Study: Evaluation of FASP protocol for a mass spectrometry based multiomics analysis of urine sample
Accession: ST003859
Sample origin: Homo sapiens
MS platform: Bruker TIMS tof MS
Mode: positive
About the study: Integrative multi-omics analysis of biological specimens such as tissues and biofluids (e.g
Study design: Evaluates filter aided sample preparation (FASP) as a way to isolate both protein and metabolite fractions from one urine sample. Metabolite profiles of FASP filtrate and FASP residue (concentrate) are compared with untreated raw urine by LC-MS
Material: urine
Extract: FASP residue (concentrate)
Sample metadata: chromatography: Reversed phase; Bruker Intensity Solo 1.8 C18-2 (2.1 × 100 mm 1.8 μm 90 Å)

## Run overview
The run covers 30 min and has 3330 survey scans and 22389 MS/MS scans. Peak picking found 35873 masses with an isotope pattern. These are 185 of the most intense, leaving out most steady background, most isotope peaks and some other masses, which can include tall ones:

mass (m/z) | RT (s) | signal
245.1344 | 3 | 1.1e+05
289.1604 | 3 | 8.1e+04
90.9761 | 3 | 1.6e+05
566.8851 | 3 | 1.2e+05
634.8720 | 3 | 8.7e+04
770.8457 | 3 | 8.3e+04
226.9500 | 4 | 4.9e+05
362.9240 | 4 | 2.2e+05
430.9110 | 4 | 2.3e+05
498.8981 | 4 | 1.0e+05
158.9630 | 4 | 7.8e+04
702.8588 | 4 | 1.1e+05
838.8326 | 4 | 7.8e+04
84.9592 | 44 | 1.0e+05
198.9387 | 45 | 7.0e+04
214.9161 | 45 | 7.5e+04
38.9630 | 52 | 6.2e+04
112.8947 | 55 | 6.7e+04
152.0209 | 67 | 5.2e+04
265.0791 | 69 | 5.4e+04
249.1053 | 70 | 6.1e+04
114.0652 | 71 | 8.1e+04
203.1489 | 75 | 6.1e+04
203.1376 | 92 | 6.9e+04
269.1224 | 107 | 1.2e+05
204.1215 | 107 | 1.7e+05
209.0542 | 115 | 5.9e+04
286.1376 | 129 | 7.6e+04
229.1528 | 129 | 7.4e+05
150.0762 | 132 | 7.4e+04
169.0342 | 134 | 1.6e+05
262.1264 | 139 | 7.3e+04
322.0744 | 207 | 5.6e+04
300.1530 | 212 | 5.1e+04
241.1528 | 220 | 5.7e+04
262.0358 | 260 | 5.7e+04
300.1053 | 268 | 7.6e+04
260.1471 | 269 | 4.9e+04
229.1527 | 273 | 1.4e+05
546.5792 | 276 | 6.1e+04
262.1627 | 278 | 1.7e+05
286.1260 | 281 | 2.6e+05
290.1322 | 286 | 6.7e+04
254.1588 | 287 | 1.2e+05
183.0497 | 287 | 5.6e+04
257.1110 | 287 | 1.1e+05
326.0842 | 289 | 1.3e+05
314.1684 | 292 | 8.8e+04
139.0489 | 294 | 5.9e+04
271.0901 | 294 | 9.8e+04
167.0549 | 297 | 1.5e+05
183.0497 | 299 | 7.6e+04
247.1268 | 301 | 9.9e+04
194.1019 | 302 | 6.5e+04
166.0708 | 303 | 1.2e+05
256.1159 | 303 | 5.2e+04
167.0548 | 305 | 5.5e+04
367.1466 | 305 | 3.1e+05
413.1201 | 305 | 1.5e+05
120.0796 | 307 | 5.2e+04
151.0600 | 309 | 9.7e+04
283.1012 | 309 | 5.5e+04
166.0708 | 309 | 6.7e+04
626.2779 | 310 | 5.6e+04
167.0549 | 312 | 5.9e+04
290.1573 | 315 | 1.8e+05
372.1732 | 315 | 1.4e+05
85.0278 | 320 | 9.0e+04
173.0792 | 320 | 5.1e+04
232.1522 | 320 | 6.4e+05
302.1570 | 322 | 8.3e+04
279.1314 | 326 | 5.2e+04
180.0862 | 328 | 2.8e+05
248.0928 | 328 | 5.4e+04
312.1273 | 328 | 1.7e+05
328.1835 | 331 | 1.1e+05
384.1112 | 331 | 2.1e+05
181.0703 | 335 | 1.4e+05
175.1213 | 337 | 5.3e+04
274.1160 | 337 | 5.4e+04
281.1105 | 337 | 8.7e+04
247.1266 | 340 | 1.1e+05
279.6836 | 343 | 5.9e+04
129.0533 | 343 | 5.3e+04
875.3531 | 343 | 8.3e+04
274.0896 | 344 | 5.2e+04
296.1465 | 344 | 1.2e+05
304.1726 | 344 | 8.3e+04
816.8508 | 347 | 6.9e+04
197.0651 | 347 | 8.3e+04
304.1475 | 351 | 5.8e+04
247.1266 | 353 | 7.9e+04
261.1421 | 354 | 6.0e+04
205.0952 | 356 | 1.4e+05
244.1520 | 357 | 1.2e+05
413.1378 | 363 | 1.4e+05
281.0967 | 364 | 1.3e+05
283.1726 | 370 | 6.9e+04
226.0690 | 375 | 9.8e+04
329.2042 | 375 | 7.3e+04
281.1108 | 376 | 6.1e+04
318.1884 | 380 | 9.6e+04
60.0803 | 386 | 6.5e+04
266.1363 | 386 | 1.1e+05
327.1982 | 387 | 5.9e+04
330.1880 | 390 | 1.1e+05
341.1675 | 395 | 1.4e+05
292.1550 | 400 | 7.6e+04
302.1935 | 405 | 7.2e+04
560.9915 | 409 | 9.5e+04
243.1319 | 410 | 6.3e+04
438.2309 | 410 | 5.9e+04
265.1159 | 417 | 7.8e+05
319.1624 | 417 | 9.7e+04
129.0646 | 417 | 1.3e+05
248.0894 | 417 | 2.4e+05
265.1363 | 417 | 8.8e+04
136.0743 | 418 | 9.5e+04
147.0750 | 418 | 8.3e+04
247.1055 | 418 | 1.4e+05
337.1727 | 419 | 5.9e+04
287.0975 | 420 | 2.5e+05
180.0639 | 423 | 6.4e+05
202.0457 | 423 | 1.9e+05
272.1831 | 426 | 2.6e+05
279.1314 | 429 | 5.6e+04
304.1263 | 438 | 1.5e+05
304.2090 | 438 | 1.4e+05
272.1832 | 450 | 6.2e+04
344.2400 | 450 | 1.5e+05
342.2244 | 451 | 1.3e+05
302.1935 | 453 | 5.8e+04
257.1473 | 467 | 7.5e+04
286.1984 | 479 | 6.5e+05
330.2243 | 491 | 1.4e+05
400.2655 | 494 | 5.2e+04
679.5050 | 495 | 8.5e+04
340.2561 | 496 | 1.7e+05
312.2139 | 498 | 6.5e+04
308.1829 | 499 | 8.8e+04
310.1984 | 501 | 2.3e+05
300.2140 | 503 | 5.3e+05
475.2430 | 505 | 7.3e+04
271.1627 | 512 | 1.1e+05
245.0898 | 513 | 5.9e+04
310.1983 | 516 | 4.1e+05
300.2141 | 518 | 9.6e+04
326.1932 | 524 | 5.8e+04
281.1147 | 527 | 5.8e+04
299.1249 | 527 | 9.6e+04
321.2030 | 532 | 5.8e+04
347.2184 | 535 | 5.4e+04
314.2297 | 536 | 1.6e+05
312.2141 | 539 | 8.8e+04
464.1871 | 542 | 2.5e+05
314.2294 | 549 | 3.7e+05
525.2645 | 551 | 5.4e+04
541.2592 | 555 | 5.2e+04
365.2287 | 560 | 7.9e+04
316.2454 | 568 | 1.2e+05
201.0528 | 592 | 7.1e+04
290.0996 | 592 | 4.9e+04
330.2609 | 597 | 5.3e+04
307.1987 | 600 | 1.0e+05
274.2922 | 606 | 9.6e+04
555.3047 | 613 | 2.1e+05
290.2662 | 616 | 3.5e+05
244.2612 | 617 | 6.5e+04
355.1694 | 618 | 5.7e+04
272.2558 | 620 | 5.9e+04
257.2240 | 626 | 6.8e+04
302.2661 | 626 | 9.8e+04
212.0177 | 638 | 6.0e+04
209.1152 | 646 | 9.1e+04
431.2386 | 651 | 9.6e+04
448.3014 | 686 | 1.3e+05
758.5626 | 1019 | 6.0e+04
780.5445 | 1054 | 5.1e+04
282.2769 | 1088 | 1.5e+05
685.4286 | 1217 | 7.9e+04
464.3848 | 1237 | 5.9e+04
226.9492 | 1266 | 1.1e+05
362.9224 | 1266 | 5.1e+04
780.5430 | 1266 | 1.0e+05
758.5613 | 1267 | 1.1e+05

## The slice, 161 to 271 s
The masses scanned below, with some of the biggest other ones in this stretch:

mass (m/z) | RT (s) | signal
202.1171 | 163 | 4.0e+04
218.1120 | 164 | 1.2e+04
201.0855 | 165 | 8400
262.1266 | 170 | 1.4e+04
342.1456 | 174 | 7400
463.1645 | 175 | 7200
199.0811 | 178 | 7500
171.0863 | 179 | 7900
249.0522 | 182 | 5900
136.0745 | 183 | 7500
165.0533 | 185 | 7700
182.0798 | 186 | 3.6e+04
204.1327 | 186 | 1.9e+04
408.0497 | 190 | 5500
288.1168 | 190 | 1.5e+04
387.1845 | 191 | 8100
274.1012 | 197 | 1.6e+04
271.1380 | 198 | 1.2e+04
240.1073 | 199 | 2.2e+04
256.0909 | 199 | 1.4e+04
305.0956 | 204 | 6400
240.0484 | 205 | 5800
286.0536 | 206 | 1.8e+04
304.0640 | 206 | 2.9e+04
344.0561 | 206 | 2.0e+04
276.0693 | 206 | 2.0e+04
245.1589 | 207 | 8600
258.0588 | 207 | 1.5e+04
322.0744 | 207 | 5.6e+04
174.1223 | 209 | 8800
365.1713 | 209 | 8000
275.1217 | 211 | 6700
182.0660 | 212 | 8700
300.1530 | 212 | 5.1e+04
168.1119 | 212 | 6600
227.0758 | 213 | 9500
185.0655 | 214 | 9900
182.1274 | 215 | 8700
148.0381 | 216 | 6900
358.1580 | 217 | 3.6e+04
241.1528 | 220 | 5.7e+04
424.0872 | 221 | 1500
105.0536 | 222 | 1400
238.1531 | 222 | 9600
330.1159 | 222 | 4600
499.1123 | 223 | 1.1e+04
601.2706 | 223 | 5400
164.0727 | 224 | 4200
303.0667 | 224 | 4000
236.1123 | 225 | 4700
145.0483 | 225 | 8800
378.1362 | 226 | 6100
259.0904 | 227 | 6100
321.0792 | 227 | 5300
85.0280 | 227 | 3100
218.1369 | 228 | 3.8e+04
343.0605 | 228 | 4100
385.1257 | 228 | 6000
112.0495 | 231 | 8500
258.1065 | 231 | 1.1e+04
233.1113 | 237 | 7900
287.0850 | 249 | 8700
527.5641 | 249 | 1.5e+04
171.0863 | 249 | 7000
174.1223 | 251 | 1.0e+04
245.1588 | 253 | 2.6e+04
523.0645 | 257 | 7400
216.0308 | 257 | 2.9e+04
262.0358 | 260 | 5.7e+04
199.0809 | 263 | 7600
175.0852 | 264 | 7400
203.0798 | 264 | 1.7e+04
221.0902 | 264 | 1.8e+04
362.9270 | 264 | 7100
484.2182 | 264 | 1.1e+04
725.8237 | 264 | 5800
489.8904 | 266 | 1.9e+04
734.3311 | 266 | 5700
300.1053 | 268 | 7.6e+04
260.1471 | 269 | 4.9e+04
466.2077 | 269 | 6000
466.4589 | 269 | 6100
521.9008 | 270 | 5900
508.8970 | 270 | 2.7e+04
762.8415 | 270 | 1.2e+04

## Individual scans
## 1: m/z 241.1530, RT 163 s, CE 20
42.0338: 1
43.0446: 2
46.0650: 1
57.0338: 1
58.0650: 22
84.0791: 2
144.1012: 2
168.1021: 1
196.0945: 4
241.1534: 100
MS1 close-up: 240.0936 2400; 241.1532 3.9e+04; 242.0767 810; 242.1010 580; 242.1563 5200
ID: Tentative composition C12H21N2O3+. A better scan would help confirm this. Estimated probability 0.86.

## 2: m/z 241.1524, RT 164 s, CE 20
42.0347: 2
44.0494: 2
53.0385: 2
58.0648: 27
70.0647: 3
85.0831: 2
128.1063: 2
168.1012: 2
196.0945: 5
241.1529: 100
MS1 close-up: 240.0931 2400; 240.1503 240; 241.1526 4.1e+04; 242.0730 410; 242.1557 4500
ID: Ion formula C12H21N2O3+; adduct and structure open. Estimated probability 1.00.

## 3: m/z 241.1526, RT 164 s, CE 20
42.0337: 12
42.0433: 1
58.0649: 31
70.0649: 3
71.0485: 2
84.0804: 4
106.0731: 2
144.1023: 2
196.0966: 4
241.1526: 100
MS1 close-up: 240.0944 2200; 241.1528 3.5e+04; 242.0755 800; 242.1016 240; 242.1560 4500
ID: Tentative composition C12H21N2O3+. Estimated probability 0.88.

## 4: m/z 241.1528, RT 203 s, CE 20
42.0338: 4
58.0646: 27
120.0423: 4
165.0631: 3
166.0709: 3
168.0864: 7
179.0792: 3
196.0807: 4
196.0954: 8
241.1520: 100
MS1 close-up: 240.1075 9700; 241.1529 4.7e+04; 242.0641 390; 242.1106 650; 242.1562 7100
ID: Tentative composition C12H21N2O3+. A better scan would help confirm this. Estimated probability 0.86.

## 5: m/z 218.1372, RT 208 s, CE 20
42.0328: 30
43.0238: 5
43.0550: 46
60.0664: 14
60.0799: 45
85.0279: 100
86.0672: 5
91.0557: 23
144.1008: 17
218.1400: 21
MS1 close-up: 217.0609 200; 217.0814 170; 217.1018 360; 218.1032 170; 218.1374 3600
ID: Ion formula C10H20NO4+; adduct and structure open. Estimated probability 0.96.

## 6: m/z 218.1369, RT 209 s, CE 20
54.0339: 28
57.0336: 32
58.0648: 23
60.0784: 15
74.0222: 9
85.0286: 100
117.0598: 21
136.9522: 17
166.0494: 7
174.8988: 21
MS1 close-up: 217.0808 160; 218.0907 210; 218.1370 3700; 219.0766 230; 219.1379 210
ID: Ion formula C10H20NO4+; adduct and structure open. Estimated probability 0.99.

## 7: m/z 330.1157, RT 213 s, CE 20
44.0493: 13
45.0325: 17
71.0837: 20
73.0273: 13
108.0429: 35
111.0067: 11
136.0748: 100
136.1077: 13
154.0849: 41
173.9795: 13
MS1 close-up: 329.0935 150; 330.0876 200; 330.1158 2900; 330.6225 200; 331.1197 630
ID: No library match. No formula scored well. Mass differences fit C6H8O6 to 154.0849. By mass alone: 154.0849 C8H12NO2+, 136.0748 C8H10NO+, 111.0067 C5H3O3+, 44.0493 C2H6N+. Possible markers: 136.0748 (tyrosine immonium).

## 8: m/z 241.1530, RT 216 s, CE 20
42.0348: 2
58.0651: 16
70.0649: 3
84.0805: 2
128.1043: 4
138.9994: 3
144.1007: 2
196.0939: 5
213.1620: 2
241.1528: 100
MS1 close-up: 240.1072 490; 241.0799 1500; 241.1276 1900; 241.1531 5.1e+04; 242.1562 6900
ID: Ion formula C12H21N2O3+; adduct and structure open. Estimated probability 1.00.

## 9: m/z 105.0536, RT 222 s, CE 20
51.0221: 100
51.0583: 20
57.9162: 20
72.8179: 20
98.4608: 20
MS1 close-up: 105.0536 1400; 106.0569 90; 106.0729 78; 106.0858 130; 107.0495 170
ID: C4H9O3+; most likely C4H8O3 as [M+H]+. No structure assigned. Estimated probability 0.73.
Ranked candidates for C4H8O3 [M+H]+: 3-hydroxybutyric acid, CC(O)CC(=O)O 26% | Methyl lactate, COC(=O)C(C)O 9% | Methyl methoxyacetate, COCC(=O)OC 8% | 1-hydroperoxy-2-methylprop-2-en-1-ol, C=C(C)C(O)OO 5% | something else 52%

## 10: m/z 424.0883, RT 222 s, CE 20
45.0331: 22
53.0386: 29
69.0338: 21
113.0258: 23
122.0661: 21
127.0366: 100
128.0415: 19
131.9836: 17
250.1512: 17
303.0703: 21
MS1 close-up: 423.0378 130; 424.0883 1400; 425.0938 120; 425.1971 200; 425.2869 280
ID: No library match. No formula scored well. By mass alone: 53.0386 C4H5+, 45.0331 C2H5O+.

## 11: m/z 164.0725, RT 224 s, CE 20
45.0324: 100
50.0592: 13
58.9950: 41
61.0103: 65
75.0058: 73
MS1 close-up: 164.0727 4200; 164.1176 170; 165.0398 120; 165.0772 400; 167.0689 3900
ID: Ion formula C6H14NO2S+; adduct and structure open. Estimated probability 0.90.

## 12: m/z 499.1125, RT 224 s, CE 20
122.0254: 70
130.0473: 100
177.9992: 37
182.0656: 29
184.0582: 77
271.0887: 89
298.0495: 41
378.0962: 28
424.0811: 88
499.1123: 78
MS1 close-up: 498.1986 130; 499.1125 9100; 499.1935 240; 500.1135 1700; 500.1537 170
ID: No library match. No formula scored well. Mass differences fit C2H5NO2 to 424.0811.

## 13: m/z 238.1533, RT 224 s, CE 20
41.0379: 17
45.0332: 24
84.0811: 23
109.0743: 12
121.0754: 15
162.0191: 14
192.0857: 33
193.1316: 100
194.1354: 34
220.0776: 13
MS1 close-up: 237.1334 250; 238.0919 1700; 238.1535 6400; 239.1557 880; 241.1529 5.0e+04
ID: Tentative composition C12H20N3O2+. A better scan would help confirm this. Estimated probability 0.78.

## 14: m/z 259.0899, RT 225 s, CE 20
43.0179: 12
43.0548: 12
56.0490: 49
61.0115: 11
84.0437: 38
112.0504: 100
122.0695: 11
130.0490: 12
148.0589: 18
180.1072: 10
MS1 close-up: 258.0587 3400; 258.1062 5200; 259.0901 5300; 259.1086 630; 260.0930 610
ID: Tentative composition C10H15N2O6+. Estimated probability 0.81. Likely class: Carboxylic acids and derivatives.

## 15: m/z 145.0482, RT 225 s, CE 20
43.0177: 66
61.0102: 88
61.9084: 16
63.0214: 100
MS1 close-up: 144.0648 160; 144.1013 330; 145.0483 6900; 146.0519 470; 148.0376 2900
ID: Tentative composition C6H9O4+. A better scan would help confirm this. Much of the strong signal is not assigned to this ion.

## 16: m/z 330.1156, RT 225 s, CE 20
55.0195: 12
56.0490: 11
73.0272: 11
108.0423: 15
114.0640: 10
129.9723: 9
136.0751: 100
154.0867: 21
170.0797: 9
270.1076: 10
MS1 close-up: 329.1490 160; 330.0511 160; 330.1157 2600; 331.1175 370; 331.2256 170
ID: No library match. Tentative formulas, best first: C14H20NO8+ 0.17. By mass alone: 170.0797 C8H12NO3+, 136.0751 C8H10NO+, 56.0490 C3H6N+. Possible markers: 136.0751 (tyrosine immonium).

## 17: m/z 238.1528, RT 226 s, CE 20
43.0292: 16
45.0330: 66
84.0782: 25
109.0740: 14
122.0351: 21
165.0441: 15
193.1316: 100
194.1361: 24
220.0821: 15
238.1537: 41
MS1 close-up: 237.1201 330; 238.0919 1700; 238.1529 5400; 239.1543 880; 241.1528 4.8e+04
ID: Tentative composition C12H20N3O2+. A better scan would help confirm this. Estimated probability 0.78.

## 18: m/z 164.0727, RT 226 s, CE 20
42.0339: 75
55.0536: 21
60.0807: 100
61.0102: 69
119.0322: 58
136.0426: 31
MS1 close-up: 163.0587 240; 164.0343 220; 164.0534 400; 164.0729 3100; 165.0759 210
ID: Ion formula C6H14NO2S+; adduct and structure open. A better scan would help confirm this. Estimated probability 0.97.

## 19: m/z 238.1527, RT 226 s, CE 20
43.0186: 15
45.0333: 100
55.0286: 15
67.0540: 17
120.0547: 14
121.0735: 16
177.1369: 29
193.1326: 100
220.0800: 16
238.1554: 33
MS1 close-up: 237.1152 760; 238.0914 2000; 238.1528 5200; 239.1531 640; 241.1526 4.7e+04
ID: Tentative composition C12H20N3O2+. A better scan would help confirm this. Estimated probability 0.78.

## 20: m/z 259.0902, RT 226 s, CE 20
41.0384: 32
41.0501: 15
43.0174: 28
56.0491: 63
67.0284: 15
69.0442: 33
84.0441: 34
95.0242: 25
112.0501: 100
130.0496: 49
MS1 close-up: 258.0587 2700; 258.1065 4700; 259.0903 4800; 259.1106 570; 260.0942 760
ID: Tentative composition C10H15N2O6+. A better scan would help confirm this. Estimated probability 0.80.

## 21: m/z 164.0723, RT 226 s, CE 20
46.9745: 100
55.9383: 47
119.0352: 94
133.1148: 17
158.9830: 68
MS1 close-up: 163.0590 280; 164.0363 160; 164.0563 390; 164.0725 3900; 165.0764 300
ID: Tentative composition C6H14NO2S+. A better scan would help confirm this. Much of the strong signal is not assigned to this ion.

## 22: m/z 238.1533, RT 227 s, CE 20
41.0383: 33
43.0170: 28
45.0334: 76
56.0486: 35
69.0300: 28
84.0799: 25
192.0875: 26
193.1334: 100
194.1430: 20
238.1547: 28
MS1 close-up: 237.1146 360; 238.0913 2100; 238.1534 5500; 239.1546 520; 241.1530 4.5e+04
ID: Tentative composition C12H20N3O2+. A better scan would help confirm this.

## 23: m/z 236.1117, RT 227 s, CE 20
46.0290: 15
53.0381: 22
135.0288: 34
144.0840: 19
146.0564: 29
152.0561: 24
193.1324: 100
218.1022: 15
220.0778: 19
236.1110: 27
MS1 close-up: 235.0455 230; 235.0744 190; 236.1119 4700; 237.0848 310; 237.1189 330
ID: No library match. No formula scored well. Mass differences fit H2O to 218.1022. By mass alone: 135.0288 C5H3N4O+, 53.0381 C4H5+.

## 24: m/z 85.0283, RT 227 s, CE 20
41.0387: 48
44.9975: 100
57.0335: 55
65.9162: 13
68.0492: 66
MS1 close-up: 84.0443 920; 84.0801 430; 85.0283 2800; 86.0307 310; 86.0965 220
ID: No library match. No formula scored well. Mass differences fit CO to 57.0335, CO2 to 41.0387. By mass alone: 57.0335 C3H5O+, 41.0387 C3H5+.

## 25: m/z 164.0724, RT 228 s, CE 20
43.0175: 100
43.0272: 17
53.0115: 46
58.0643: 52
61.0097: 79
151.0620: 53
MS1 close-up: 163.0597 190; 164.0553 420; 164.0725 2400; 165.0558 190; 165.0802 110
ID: Tentative composition C6H14NO2S+. Estimated probability 0.87.

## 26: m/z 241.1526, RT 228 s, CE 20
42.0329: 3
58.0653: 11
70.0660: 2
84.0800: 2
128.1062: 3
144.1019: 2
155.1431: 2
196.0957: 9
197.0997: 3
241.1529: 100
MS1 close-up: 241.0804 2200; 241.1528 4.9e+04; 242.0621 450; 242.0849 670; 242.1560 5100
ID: Tentative composition C12H21N2O3+. Estimated probability 0.68.

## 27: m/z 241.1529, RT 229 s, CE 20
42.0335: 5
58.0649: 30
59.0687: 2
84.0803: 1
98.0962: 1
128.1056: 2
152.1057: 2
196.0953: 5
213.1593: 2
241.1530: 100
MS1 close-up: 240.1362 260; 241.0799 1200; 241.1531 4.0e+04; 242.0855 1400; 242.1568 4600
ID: Ion formula C12H21N2O3+; adduct and structure open. Estimated probability 1.00.

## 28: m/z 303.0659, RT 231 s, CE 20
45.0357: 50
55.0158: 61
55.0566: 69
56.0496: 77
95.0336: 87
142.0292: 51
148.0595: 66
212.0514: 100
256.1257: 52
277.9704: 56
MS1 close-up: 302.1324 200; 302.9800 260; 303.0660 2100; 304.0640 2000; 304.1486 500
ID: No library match. No formula scored well. By mass alone: 56.0496 C3H6N+.

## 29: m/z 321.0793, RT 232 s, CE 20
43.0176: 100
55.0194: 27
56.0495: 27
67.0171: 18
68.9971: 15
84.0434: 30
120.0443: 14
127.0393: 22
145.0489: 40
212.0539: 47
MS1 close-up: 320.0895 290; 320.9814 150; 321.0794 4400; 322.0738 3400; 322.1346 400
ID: Ion formula C12H17O10+; adduct and structure open. A better scan would help confirm this. Estimated probability 0.93.

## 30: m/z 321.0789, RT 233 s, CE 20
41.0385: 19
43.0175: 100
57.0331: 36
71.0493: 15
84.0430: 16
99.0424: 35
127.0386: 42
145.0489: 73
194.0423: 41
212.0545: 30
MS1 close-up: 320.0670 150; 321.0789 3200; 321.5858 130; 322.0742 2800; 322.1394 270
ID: Ion formula C12H17O10+; adduct and structure open. Estimated probability 0.95.

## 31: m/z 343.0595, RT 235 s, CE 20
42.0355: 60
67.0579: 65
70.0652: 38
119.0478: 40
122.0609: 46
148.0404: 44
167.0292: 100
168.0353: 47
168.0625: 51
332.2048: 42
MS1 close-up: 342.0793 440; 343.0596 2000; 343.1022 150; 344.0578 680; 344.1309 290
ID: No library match. No formula scored well. Mass differences fit C6H8O6 to 167.0292. By mass alone: 119.0478 C8H7O+.

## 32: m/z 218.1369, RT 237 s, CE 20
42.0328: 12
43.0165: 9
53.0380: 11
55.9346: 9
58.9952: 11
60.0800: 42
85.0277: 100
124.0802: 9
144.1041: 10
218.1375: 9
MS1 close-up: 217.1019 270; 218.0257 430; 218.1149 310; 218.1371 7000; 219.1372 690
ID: Ion formula C10H20NO4+; adduct and structure open. Estimated probability 0.99.

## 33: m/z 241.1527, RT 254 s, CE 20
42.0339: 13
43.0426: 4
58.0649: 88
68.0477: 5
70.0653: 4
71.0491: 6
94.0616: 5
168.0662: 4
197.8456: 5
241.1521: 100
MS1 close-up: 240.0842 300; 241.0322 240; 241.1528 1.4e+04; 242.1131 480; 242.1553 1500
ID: Tentative composition C12H21N2O3+. Estimated probability 0.88.

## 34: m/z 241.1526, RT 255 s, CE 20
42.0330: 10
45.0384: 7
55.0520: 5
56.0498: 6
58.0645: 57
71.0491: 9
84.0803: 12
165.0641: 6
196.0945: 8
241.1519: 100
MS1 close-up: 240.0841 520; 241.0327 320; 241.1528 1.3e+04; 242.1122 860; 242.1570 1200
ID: Tentative composition C12H21N2O3+. Estimated probability 0.70.

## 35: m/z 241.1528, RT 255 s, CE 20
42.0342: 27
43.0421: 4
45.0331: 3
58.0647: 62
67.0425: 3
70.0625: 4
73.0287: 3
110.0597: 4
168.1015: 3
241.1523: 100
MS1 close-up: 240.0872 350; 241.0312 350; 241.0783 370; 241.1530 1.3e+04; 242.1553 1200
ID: Tentative composition C12H21N2O3+. A better scan would help confirm this. Estimated probability 0.86.

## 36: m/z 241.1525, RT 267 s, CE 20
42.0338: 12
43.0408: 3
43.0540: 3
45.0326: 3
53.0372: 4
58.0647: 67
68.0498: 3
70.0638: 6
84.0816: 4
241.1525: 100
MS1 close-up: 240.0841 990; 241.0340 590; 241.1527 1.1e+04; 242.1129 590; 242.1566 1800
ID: Tentative composition C12H21N2O3+. Estimated probability 0.88.

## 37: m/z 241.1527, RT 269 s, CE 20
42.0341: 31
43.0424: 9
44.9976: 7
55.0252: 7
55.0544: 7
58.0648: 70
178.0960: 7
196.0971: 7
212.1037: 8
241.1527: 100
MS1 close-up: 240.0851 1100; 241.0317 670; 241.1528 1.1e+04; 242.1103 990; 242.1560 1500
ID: Tentative composition C12H21N2O3+. Estimated probability 0.81.

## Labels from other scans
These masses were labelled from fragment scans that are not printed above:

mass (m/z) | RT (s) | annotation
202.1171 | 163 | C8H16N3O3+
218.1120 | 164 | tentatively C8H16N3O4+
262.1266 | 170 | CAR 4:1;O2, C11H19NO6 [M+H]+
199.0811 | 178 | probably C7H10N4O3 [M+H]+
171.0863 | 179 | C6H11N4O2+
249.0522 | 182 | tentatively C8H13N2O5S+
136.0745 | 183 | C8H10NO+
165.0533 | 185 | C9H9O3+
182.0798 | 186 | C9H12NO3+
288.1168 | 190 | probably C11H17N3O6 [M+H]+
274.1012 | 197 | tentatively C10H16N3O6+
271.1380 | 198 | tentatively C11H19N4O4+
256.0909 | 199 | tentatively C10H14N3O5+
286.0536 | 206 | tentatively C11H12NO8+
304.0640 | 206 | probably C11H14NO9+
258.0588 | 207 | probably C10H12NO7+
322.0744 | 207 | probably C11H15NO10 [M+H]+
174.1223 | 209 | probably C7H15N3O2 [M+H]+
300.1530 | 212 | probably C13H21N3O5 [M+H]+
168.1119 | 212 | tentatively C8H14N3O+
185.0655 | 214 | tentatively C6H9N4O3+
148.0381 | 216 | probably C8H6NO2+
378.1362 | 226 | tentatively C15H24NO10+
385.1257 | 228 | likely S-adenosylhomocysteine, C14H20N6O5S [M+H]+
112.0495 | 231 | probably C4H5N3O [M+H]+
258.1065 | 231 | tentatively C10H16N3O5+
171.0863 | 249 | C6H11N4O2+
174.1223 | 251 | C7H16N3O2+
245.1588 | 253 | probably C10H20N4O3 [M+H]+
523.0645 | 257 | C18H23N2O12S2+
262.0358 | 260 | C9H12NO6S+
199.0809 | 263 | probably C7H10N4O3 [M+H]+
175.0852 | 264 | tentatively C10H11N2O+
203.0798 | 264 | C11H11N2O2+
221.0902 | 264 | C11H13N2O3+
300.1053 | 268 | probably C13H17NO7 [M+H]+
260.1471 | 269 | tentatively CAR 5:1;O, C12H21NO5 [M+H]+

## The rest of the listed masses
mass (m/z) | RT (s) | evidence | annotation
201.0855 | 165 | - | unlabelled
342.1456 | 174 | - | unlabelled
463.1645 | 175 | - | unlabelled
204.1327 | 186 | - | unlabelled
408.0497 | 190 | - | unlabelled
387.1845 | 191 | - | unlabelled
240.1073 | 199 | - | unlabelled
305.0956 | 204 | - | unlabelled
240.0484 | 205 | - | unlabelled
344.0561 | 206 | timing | probably [M+Na]+ of the molecule that gives 322.0744 (C11H15NO10)
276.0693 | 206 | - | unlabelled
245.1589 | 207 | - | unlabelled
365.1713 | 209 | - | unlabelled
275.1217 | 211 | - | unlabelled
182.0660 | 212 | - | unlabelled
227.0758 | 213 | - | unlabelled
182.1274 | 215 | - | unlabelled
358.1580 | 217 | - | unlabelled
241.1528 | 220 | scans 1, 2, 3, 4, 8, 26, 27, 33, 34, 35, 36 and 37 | tentatively C12H21N2O3+
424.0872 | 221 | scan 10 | unlabelled
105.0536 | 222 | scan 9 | probably C4H8O3 [M+H]+
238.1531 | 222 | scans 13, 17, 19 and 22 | tentatively C12H20N3O2+
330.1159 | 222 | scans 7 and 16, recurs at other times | unlabelled (perhaps background, or a peak's tail)
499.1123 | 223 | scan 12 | unlabelled
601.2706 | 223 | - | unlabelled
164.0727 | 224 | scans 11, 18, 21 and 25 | C6H14NO2S+
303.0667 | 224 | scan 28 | unlabelled
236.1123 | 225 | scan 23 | unlabelled
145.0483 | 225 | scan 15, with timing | C6H9O4+, probably an in-source fragment of the molecule that gives 321.0792 (C12H17O10+)
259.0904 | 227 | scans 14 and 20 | tentatively C10H15N2O6+
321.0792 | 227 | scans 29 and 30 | probably C12H17O10+
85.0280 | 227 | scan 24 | unlabelled
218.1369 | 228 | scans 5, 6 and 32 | C10H20NO4+
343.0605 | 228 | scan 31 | unlabelled
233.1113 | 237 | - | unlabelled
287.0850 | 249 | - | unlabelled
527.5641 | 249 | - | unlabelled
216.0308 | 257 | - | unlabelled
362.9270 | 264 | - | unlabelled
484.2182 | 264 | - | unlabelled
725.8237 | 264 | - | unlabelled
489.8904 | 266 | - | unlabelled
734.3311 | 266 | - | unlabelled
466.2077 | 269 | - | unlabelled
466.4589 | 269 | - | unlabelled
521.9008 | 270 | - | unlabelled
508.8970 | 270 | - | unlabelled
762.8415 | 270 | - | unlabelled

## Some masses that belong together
- At 207 s, 2 masses probably come from one molecule, C11H15NO10: 322.0744 [M+H]+ and 344.0561 [M+Na]+.